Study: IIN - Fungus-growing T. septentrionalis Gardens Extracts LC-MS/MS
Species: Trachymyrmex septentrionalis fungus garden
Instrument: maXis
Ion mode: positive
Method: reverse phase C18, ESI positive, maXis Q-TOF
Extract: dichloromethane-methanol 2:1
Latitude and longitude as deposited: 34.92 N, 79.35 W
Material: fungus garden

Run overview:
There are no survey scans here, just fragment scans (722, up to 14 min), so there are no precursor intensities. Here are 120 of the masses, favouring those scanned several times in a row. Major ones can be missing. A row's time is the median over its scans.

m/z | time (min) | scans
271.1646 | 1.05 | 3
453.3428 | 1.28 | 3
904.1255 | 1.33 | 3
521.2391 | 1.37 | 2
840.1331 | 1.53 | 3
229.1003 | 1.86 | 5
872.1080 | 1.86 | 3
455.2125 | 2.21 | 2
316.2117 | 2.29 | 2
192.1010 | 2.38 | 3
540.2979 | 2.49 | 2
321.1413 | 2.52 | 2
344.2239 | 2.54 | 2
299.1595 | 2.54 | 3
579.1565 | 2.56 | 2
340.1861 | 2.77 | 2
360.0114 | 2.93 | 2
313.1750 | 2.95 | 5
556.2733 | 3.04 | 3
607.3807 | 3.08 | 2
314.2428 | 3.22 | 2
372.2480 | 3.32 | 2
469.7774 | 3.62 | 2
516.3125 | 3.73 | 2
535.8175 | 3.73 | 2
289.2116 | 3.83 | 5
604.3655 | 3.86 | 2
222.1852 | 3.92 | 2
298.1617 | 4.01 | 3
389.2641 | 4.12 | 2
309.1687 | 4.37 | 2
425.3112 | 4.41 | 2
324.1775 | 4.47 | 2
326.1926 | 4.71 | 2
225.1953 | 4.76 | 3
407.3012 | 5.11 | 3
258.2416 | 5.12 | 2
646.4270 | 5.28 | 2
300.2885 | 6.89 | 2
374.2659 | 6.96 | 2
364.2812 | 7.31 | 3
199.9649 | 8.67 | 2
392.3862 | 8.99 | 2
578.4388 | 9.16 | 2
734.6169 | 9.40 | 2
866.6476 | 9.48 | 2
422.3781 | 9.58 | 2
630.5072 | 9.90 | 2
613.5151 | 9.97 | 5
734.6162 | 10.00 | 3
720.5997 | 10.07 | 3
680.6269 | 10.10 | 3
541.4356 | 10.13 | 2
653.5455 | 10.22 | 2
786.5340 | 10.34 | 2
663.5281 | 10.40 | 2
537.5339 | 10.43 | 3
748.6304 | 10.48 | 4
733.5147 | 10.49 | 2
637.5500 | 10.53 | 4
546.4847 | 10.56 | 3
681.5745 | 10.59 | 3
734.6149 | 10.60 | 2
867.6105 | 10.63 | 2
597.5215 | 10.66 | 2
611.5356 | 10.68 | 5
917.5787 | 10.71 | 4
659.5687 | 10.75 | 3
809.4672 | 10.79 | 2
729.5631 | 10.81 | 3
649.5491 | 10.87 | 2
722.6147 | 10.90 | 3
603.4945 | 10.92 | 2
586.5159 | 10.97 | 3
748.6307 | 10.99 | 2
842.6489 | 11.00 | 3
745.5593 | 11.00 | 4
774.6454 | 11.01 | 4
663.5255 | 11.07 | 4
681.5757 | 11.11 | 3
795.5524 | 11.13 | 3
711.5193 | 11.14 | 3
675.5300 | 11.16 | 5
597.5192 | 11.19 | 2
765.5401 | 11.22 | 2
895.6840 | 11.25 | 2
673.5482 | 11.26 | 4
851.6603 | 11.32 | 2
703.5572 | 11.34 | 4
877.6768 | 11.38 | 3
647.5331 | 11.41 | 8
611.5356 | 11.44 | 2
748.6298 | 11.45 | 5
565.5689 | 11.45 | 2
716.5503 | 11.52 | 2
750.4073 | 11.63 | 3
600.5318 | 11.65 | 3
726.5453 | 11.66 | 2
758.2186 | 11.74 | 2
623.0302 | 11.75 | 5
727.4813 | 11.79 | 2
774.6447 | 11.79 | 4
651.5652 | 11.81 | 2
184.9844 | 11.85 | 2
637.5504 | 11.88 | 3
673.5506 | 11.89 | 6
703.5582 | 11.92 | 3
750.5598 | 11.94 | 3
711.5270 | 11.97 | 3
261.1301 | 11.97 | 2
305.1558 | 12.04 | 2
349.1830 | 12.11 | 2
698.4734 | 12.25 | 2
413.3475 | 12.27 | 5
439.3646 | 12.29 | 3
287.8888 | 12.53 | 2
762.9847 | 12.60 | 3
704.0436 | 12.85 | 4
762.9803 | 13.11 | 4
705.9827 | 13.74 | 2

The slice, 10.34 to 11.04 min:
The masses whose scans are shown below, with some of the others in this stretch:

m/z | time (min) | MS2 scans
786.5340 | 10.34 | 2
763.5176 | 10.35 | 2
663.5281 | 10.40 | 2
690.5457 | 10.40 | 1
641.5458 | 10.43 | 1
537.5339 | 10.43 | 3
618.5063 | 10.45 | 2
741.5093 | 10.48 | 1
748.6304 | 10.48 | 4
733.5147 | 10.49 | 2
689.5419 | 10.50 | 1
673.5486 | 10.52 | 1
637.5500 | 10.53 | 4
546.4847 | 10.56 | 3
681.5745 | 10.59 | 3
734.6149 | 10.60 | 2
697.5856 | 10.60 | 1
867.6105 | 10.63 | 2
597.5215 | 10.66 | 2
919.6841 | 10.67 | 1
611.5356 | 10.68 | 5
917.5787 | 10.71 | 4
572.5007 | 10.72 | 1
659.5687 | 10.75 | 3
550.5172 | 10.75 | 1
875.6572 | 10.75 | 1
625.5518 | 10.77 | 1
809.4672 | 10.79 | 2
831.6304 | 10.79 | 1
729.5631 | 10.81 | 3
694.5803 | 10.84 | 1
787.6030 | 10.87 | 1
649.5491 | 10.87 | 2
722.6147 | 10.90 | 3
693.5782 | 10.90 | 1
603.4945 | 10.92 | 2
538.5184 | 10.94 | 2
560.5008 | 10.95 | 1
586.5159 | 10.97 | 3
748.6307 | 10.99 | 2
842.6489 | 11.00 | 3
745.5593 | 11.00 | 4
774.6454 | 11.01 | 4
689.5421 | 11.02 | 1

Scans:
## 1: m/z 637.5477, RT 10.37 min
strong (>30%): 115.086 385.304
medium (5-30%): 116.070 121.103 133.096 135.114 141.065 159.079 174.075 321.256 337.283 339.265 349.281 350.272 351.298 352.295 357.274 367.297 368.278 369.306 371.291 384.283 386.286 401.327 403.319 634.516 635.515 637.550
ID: Ion formula probably C38H73N2O5+. A better scan would help confirm this.
Fragment ions:
- 637.550 = C38H73N2O5+ precursor
- 403.319 = C21H43N2O5+
- 401.327 = C23H45O5+
- 386.286 = C21H40NO5+
- 385.304 = C21H41N2O4+
- 371.291 = C20H39N2O4+
- 368.278 = C21H38NO4+
- 367.297 = C21H39N2O3+
- 357.274 = C19H37N2O4+
- 351.298 = C21H39N2O2+
- 339.265 = C19H35N2O3+
- 337.283 = C20H37N2O2+
- 174.075 = C7H12NO4+
- 159.079 = C11H11O+
- 141.065 = C6H9N2O2+
- 133.096 = C5H13N2O2+
- 116.070 = C5H10NO2+
- 115.086 = C5H11N2O+
Ranked candidates for C38H72N2O5 [M+H]+:
- CCCCCCCC=CCCCCCCCC(=O)OC(CCCCCCCC)CCCCCCC(=O)NC(CCCN)C(=O)O (8%)
- CCCCCCCCCC=CCCCCCCCC(=O)OC(CCCCCC)CCCCCCC(=O)NC(CCCN)C(=O)O (5%)
- something else (87%)

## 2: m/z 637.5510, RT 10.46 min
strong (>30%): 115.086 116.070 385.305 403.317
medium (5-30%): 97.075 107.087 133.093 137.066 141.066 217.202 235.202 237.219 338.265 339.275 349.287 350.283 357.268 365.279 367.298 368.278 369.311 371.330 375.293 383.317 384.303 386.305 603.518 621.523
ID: Likely formula C38H72N2O5 ([M+H]+, ion C38H73N2O5+).
Fragment ions:
- 621.523 = C37H69N2O5+
- 403.317 = C21H43N2O5+
- 385.305 = C21H41N2O4+
- 383.317 = C23H43O4+
- 369.311 = C21H41N2O3+
- 368.278 = C21H38NO4+
- 367.298 = C21H39N2O3+
- 365.279 = C21H37N2O3+
- 350.283 = C25H36N+
- 235.202 = C11H27N2O3+
- 141.066 = C6H9N2O2+
- 116.070 = C5H10NO2+
- 115.086 = C5H11N2O+
- 107.087 = C8H11+
- 97.075 = C5H9N2+
Ranked candidates for C38H72N2O5 [M+H]+:
- CCCCCCCC=CCCCCCCCC(=O)OC(CCCCCCCC)CCCCCCC(=O)NC(CCCN)C(=O)O (13%)
- CCCCCCCCCC=CCCCCCCCC(=O)OC(CCCCCC)CCCCCCC(=O)NC(CCCN)C(=O)O (8%)
- something else (79%)

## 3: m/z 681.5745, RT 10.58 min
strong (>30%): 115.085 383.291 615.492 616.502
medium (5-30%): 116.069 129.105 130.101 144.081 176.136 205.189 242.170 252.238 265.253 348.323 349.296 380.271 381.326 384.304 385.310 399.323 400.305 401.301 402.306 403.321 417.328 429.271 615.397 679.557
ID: Small ions: 144.081 C10H10N+, 115.085 C5H11N2O+. Formula: undetermined. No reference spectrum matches.

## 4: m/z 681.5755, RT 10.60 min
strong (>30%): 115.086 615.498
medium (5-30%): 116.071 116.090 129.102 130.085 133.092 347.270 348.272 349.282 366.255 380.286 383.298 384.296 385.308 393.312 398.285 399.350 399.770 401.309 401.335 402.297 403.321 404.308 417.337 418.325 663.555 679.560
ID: Small ions: 116.071 C5H10NO2+, 115.086 C5H11N2O+. Formula: undetermined. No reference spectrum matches.

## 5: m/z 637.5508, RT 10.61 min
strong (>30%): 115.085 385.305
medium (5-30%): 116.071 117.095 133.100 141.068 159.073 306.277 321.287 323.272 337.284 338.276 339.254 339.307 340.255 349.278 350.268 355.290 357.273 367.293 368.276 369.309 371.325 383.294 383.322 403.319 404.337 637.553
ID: Ion formula probably C38H73N2O5+.
Fragment ions:
- 637.553 = C38H73N2O5+ precursor
- 404.337 = C22H46NO5+
- 403.319 = C21H43N2O5+
- 385.305 = C21H41N2O4+
- 371.325 = C21H43N2O3+
- 369.309 = C21H41N2O3+
- 368.276 = C21H38NO4+
- 367.293 = C21H39N2O3+
- 357.273 = C19H37N2O4+
- 350.268 = C21H36NO3+
- 339.307 = C25H39+
- 339.254 = C20H35O4+
- 337.284 = C20H37N2O2+
- 323.272 = C24H35+
- 321.287 = C20H37N2O+
- 306.277 = C20H36NO+
- 133.100 = C10H13+
- 116.071 = C5H10NO2+
Ranked candidates for C38H72N2O5 [M+H]+:
- CCCCCCC=CCCCCCCCC(=O)OC(CCCCCCCC)CCCCCCCC(=O)NC(CCCN)C(=O)O (13%)
- CCCCCCCCC=CCCCCCCCC(=O)OC(CCCCCCC)CCCCCCC(=O)NC(CCCN)C(=O)O (9%)
- CCCCCCCC=CCCCCCCCC(=O)OC(CCCCCCCC)CCCCCCC(=O)NC(CCCN)C(=O)O (5%)
- something else (73%)

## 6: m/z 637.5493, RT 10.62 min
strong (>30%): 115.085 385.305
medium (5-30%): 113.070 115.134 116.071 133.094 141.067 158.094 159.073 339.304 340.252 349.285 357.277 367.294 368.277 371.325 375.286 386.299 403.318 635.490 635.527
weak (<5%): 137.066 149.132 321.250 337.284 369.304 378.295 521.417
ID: Ion formula probably C38H73N2O5+. A better scan would help confirm this.
Fragment ions:
- 521.417 = C32H57O5+
- 403.318 = C21H43N2O5+
- 385.305 = C21H41N2O4+
- 375.286 = C19H39N2O5+
- 371.325 = C21H43N2O3+
- 368.277 = C21H38NO4+
- 367.294 = C21H39N2O3+
- 357.277 = C19H37N2O4+
- 349.285 = C21H37N2O2+
- 339.304 = C25H39+
- 337.284 = C20H37N2O2+
- 149.132 = C11H17+
- 141.067 = C6H9N2O2+
- 116.071 = C5H10NO2+
- 115.085 = C5H11N2O+
- 113.070 = C5H9N2O+
Ranked candidates for C38H72N2O5 [M+H]+:
- CCCCCCCC=CCCCCCCCC(=O)OC(CCCCCCCC)CCCCCCC(=O)NC(CCCN)C(=O)O (8%)
- CCCCCCCCCC=CCCCCCCCC(=O)OC(CCCCCC)CCCCCCC(=O)NC(CCCN)C(=O)O (5%)
- something else (87%)

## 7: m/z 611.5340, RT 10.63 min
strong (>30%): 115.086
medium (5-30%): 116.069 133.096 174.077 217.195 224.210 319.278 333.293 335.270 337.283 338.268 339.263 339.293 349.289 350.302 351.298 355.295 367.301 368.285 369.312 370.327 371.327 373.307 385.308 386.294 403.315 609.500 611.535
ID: Likely formula C36H70N2O5 ([M+H]+, ion C36H71N2O5+).
Fragment ions:
- 611.535 = C36H71N2O5+ precursor
- 403.315 = C21H43N2O5+
- 385.308 = C21H41N2O4+
- 373.307 = C20H41N2O4+
- 371.327 = C21H43N2O3+
- 369.312 = C21H41N2O3+
- 355.295 = C20H39N2O3+
- 351.298 = C21H39N2O2+
- 339.263 = C19H35N2O3+
- 338.268 = C20H36NO3+
- 337.283 = C20H37N2O2+
- 217.195 = C16H25+
- 174.077 = C7H12NO4+
- 133.096 = C5H13N2O2+
- 115.086 = C5H11N2O+
Ranked candidates for C36H70N2O5 [M+H]+:
- CCCCCCCCCCCCCCCC(=O)OC(CCCCCCC)CCCCCCC(=O)NC(CCCN)C(=O)O (20%)
- 5-amino-2-(9-decanoyloxyhenicosanoylamino)pentanoic acid, CCCCCCCCCCCCC(CCCCCCCC(=O)NC(CCCN)C(=O)O)OC(=O)CCCCCCCCC (3%)
- something else (77%)

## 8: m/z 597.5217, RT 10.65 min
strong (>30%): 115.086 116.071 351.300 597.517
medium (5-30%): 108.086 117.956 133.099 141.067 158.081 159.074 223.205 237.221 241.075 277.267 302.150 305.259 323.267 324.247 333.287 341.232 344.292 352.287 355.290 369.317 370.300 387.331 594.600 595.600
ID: Tentatively NAOrn 14:0/16:0, CCCCCCCCCCCCCC(=O)OC(CCCCCCCC)CCCCCCC(=O)NC(CCCN)C(=O)O or a related isomer (C35H68N2O5, [M+H]+). Likely class: Carboxylic acids and derivatives.
Fragment ions:
- 597.517 = C35H69N2O5+ precursor
- 351.300 = C21H39N2O2+
- 341.232 = C19H33O5+
- 323.267 = C19H35N2O2+
- 305.259 = C19H33N2O+
- 237.221 = C16H29O+
- 223.205 = C15H27O+
- 158.081 = C7H12NO3+
- 141.067 = C6H9N2O2+
- 116.071 = C5H10NO2+
- 115.086 = C5H11N2O+

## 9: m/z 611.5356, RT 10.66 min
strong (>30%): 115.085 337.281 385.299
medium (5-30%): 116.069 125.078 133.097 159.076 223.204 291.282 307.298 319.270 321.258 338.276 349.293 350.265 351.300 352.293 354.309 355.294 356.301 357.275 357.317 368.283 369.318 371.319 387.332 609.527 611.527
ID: [M+H]+ of C36H70N2O5; probably NAOrn 15:0/16:0, CCCCCCCCCCCCCCC(=O)OC(CCCCCCCC)CCCCCCC(=O)NC(CCCN)C(=O)O or a near isomer. Likely class: Carboxylic acids and derivatives.
Fragment ions:
- 357.275 = C19H37N2O4+
- 355.294 = C20H39N2O3+
- 351.300 = C21H39N2O2+
- 349.293 = C19H41O5+
- 321.258 = C24H33+
- 307.298 = C21H39O+
- 223.204 = C15H27O+
- 159.076 = C6H11N2O3+
- 133.097 = C5H13N2O2+
- 115.085 = C5H11N2O+

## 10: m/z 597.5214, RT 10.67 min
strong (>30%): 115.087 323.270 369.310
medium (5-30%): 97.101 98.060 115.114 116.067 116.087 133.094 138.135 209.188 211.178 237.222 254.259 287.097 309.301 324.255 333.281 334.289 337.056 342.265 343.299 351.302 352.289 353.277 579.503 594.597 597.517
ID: Ion formula probably C35H69N2O5+.
Fragment ions:
- 597.517 = C35H69N2O5+ precursor
- 369.310 = C21H41N2O3+
- 353.277 = C20H37N2O3+
- 351.302 = C21H39N2O2+
- 342.265 = C19H36NO4+
- 324.255 = C19H34NO3+
- 237.222 = C16H29O+
- 115.087 = C5H11N2O+
- 98.060 = C5H8NO+
- 97.101 = C7H13+
Ranked candidates for C35H68N2O5 [M+H]+:
- CCCCCCCCCCCCCCCC(=O)OC(CCCCCC)CCCCCCC(=O)NC(CCCN)C(=O)O (18%)
- NAOrn 14:0/16:0, CCCCCCCCCCCCCC(=O)OC(CCCCCCCC)CCCCCCC(=O)NC(CCCN)C(=O)O (4%)
- something else (78%)

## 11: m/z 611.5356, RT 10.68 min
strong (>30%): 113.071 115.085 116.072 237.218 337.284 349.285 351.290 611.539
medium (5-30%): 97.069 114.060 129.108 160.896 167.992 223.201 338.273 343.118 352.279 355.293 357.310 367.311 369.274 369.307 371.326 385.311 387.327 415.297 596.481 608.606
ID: Ion formula probably C36H71N2O5+.

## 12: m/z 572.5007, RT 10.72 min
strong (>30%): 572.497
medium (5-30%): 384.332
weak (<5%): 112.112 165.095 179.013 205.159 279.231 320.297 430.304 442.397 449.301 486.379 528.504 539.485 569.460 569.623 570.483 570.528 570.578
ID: Ion formula C35H67NNaO3+; adduct and structure open. Another ion of the same compound would help confirm this.

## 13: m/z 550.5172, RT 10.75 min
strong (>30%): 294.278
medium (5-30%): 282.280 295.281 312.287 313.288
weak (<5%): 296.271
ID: Likely the lipid Cer 35:2;O2 (C35H67NO3, [M+H]+).
Fragment ions:
- 312.287 = C19H38NO2+
- 294.278 = C19H36NO+
- 282.280 = C18H36NO+

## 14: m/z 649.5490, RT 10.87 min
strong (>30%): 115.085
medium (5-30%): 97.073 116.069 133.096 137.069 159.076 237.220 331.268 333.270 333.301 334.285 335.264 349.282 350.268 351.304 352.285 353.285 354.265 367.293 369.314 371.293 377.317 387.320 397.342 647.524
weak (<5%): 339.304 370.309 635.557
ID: Ion formula probably C39H73N2O5+.
Fragment ions:
- 397.342 = C23H45N2O3+
- 387.320 = C21H43N2O4+
- 377.317 = C23H41N2O2+
- 371.293 = C20H39N2O4+
- 367.293 = C21H39N2O3+
- 354.265 = C20H36NO4+
- 352.285 = C21H38NO3+
- 351.304 = C26H39+
- 350.268 = C21H36NO3+
- 339.304 = C25H39+
- 333.301 = C19H41O4+
- 237.220 = C16H29O+
- 159.076 = C6H11N2O3+
- 116.069 = C5H10NO2+
- 115.085 = C5H11N2O+
Ranked candidates for C39H72N2O5 [M+H]+:
- CCCCCC=CCC=CCCCCCCCC(=O)OC(CCCCCCCC)CCCCCCC(=O)NC(CCCN)C(=O)O (13%)
- CCCC=CCC=CCCCCCCCC(=O)OC(CCCCCCCCC)CCCCCCCC(=O)NC(CCCN)C(=O)O (3%)
- something else (84%)

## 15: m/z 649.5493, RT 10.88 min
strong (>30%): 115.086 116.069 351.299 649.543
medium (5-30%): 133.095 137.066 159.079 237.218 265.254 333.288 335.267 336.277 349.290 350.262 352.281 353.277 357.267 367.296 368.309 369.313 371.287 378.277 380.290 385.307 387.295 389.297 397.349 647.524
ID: Ion formula probably C39H73N2O5+.
Fragment ions:
- 649.543 = C39H73N2O5+ precursor
- 389.297 = C20H41N2O5+
- 385.307 = C21H41N2O4+
- 369.313 = C21H41N2O3+
- 367.296 = C21H39N2O3+
- 353.277 = C20H37N2O3+
- 352.281 = C21H38NO3+
- 351.299 = C21H39N2O2+
- 349.290 = C26H37+
- 333.288 = C21H37N2O+
- 265.254 = C18H33O+
- 115.086 = C5H11N2O+
Ranked candidates for C39H72N2O5 [M+H]+:
- CCCCCC=CCC=CCCCCCCCC(=O)OC(CCCCCCCC)CCCCCCC(=O)NC(CCCN)C(=O)O (14%)
- CCCCCCC=CCCCCCCCCC(O)C(=O)OC(CCCCCCCCCCCCC)CC(=O)NC1CCCNC1=O (4%)
- something else (82%)

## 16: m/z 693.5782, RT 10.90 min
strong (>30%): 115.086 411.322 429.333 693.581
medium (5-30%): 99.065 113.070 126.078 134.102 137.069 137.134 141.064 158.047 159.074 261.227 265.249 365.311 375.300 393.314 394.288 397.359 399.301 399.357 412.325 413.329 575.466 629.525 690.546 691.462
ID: Small ions: 115.086 C5H11N2O+, 99.065 C3H7N4+. Formula: undetermined. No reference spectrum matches.

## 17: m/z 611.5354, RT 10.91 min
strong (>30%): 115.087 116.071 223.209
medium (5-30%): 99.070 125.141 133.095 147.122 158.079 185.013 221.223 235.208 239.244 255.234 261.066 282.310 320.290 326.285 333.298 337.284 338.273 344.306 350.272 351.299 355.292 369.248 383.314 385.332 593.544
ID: Ion formula probably C36H71N2O5+.
Fragment ions:
- 385.332 = C23H45O4+
- 383.314 = C23H43O4+
- 355.292 = C20H39N2O3+
- 351.299 = C21H39N2O2+
- 337.284 = C20H37N2O2+
- 333.298 = C19H41O4+
- 326.285 = C23H36N+
- 255.234 = C16H31O2+
- 116.071 = C5H10NO2+
- 115.087 = C5H11N2O+
Ranked candidates for C36H70N2O5 [M+H]+:
- CCCCCCCCCCCCCCCC(=O)OC(CCCCCCC)CCCCCCC(=O)NC(CCCN)C(=O)O (18%)
- something else (82%)

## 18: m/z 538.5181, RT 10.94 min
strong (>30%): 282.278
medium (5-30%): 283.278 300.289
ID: Likely formula C34H67NO3 ([M+H]+, ion C34H68NO3+). Likely class: Fatty Acyls.
Fragment ions:
- 300.289 = C18H38NO2+
- 282.278 = C18H36NO+
Ranked candidates for C34H67NO3 [M+H]+:
- 2-(hexadecanoylamino)ethyl hexadecanoate, CCCCCCCCCCCCCCCC(=O)NCCOC(=O)CCCCCCCCCCCCCCC (25%)
- N-hexadecanoyl-N-(2-hydroxyethyl)hexadecanamide, CCCCCCCCCCCCCCCC(=O)N(CCO)C(=O)CCCCCCCCCCCCCCC (6%)
- something else (69%)

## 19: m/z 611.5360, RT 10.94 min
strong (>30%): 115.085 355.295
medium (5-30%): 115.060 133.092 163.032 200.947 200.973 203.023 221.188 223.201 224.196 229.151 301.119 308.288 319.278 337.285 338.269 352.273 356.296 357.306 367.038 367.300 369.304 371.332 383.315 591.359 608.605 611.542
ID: Ion formula probably C36H71N2O5+.

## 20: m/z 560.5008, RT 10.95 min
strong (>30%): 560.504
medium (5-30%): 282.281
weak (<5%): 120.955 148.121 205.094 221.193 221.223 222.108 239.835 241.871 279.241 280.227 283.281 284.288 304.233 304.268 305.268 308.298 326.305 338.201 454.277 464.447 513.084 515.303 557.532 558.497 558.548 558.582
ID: Appears at about the same time as scan 18, and together they fit one molecule, C34H67NO3, as [M+H]+ there and [M+Na]+ here. That would make the ion C34H67NNaO3+.
Fragment ions:
- 560.504 = C34H67NNaO3+ precursor
- 326.305 = C20H40NO2+
- 282.281 = C18H36NO+
- 280.227 = C17H30NO2+
- 222.108 = C10H17NNaO3+

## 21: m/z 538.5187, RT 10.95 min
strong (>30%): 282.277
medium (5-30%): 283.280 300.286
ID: Tentative formulas, best first: C34H68NO3+, score 0.45. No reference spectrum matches.

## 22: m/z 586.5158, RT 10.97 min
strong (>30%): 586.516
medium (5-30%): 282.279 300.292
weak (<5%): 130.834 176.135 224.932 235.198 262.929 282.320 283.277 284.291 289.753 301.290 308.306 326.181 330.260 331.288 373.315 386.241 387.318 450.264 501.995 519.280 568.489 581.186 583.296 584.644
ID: Tentatively the lipid Cer 38:4;O3 (C38H69NO4, [M+H-H2O]+).
Fragment ions:
- 586.516 = C38H68NO3+ precursor
- 301.290 = C22H37+
- 300.292 = C18H38NO2+
- 282.279 = C18H36NO+

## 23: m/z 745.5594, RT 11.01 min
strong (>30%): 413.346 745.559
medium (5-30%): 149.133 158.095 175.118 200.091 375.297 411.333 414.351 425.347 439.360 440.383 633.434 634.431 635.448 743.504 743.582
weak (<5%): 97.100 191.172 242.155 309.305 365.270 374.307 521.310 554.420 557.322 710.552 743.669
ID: Small ions: 149.133 C11H17+, 97.100 C7H13+. Formula: undetermined. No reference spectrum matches.

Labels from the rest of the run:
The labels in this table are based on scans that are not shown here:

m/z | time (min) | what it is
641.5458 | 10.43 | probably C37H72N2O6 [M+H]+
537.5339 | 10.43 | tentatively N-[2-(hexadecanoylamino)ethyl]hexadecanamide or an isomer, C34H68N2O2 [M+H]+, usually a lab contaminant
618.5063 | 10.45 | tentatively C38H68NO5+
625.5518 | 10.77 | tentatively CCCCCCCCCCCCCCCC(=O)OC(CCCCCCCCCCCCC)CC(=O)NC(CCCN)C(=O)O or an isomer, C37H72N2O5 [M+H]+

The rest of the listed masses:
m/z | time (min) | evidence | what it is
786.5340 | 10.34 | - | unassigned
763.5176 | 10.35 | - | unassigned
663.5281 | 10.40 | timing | probably [M+Na]+ of the molecule that gives 641.5458 (C37H72N2O6)
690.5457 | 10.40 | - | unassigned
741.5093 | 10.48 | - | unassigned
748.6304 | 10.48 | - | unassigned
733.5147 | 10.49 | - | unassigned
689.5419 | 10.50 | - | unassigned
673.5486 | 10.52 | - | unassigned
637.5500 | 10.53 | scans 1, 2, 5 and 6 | probably C38H72N2O5 [M+H]+
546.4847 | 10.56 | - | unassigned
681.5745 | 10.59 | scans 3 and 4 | unassigned
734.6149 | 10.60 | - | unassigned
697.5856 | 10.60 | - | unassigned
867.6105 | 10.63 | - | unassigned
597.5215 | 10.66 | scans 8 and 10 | tentatively NAOrn 14:0/16:0 or an isomer, C35H68N2O5 [M+H]+
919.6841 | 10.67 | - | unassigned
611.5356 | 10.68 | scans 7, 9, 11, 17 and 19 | likely NAOrn 15:0/16:0 or an isomer, C36H70N2O5 [M+H]+
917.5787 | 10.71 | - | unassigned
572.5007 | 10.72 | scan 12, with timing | probably [M+Na]+ of the molecule that gives 550.5172 (likely Cer 35:2;O2)
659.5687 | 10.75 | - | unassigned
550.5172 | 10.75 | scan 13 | likely Cer 35:2;O2, C35H67NO3 [M+H]+
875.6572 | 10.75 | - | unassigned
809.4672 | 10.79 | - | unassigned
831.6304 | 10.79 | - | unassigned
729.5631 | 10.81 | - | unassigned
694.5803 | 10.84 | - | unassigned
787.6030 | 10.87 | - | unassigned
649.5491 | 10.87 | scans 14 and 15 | tentatively C39H73N2O5+
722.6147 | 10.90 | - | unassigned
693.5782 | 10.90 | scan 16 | unassigned
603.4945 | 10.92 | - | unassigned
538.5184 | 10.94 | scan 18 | probably C34H67NO3 [M+H]+
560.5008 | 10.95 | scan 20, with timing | probably [M+Na]+ of the molecule that gives 538.5184 (C34H67NO3)
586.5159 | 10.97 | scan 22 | tentatively Cer 38:4;O3, C38H69NO4 [M+H-H2O]+
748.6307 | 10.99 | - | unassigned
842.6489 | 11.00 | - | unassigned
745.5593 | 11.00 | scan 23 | unassigned
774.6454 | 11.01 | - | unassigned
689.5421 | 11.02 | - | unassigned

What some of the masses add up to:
- At 10.43 min, 2 masses probably come from one molecule, C37H72N2O6: 641.5458 [M+H]+ and 663.5281 [M+Na]+.
- At 10.75 min, 2 masses probably come from one molecule, likely Cer 35:2;O2 (C35H67NO3): 550.5172 [M+H]+ and 572.5007 [M+Na]+.
- At 10.94 min, 2 masses probably come from one molecule, C34H67NO3: 538.5184 [M+H]+ and 560.5008 [M+Na]+.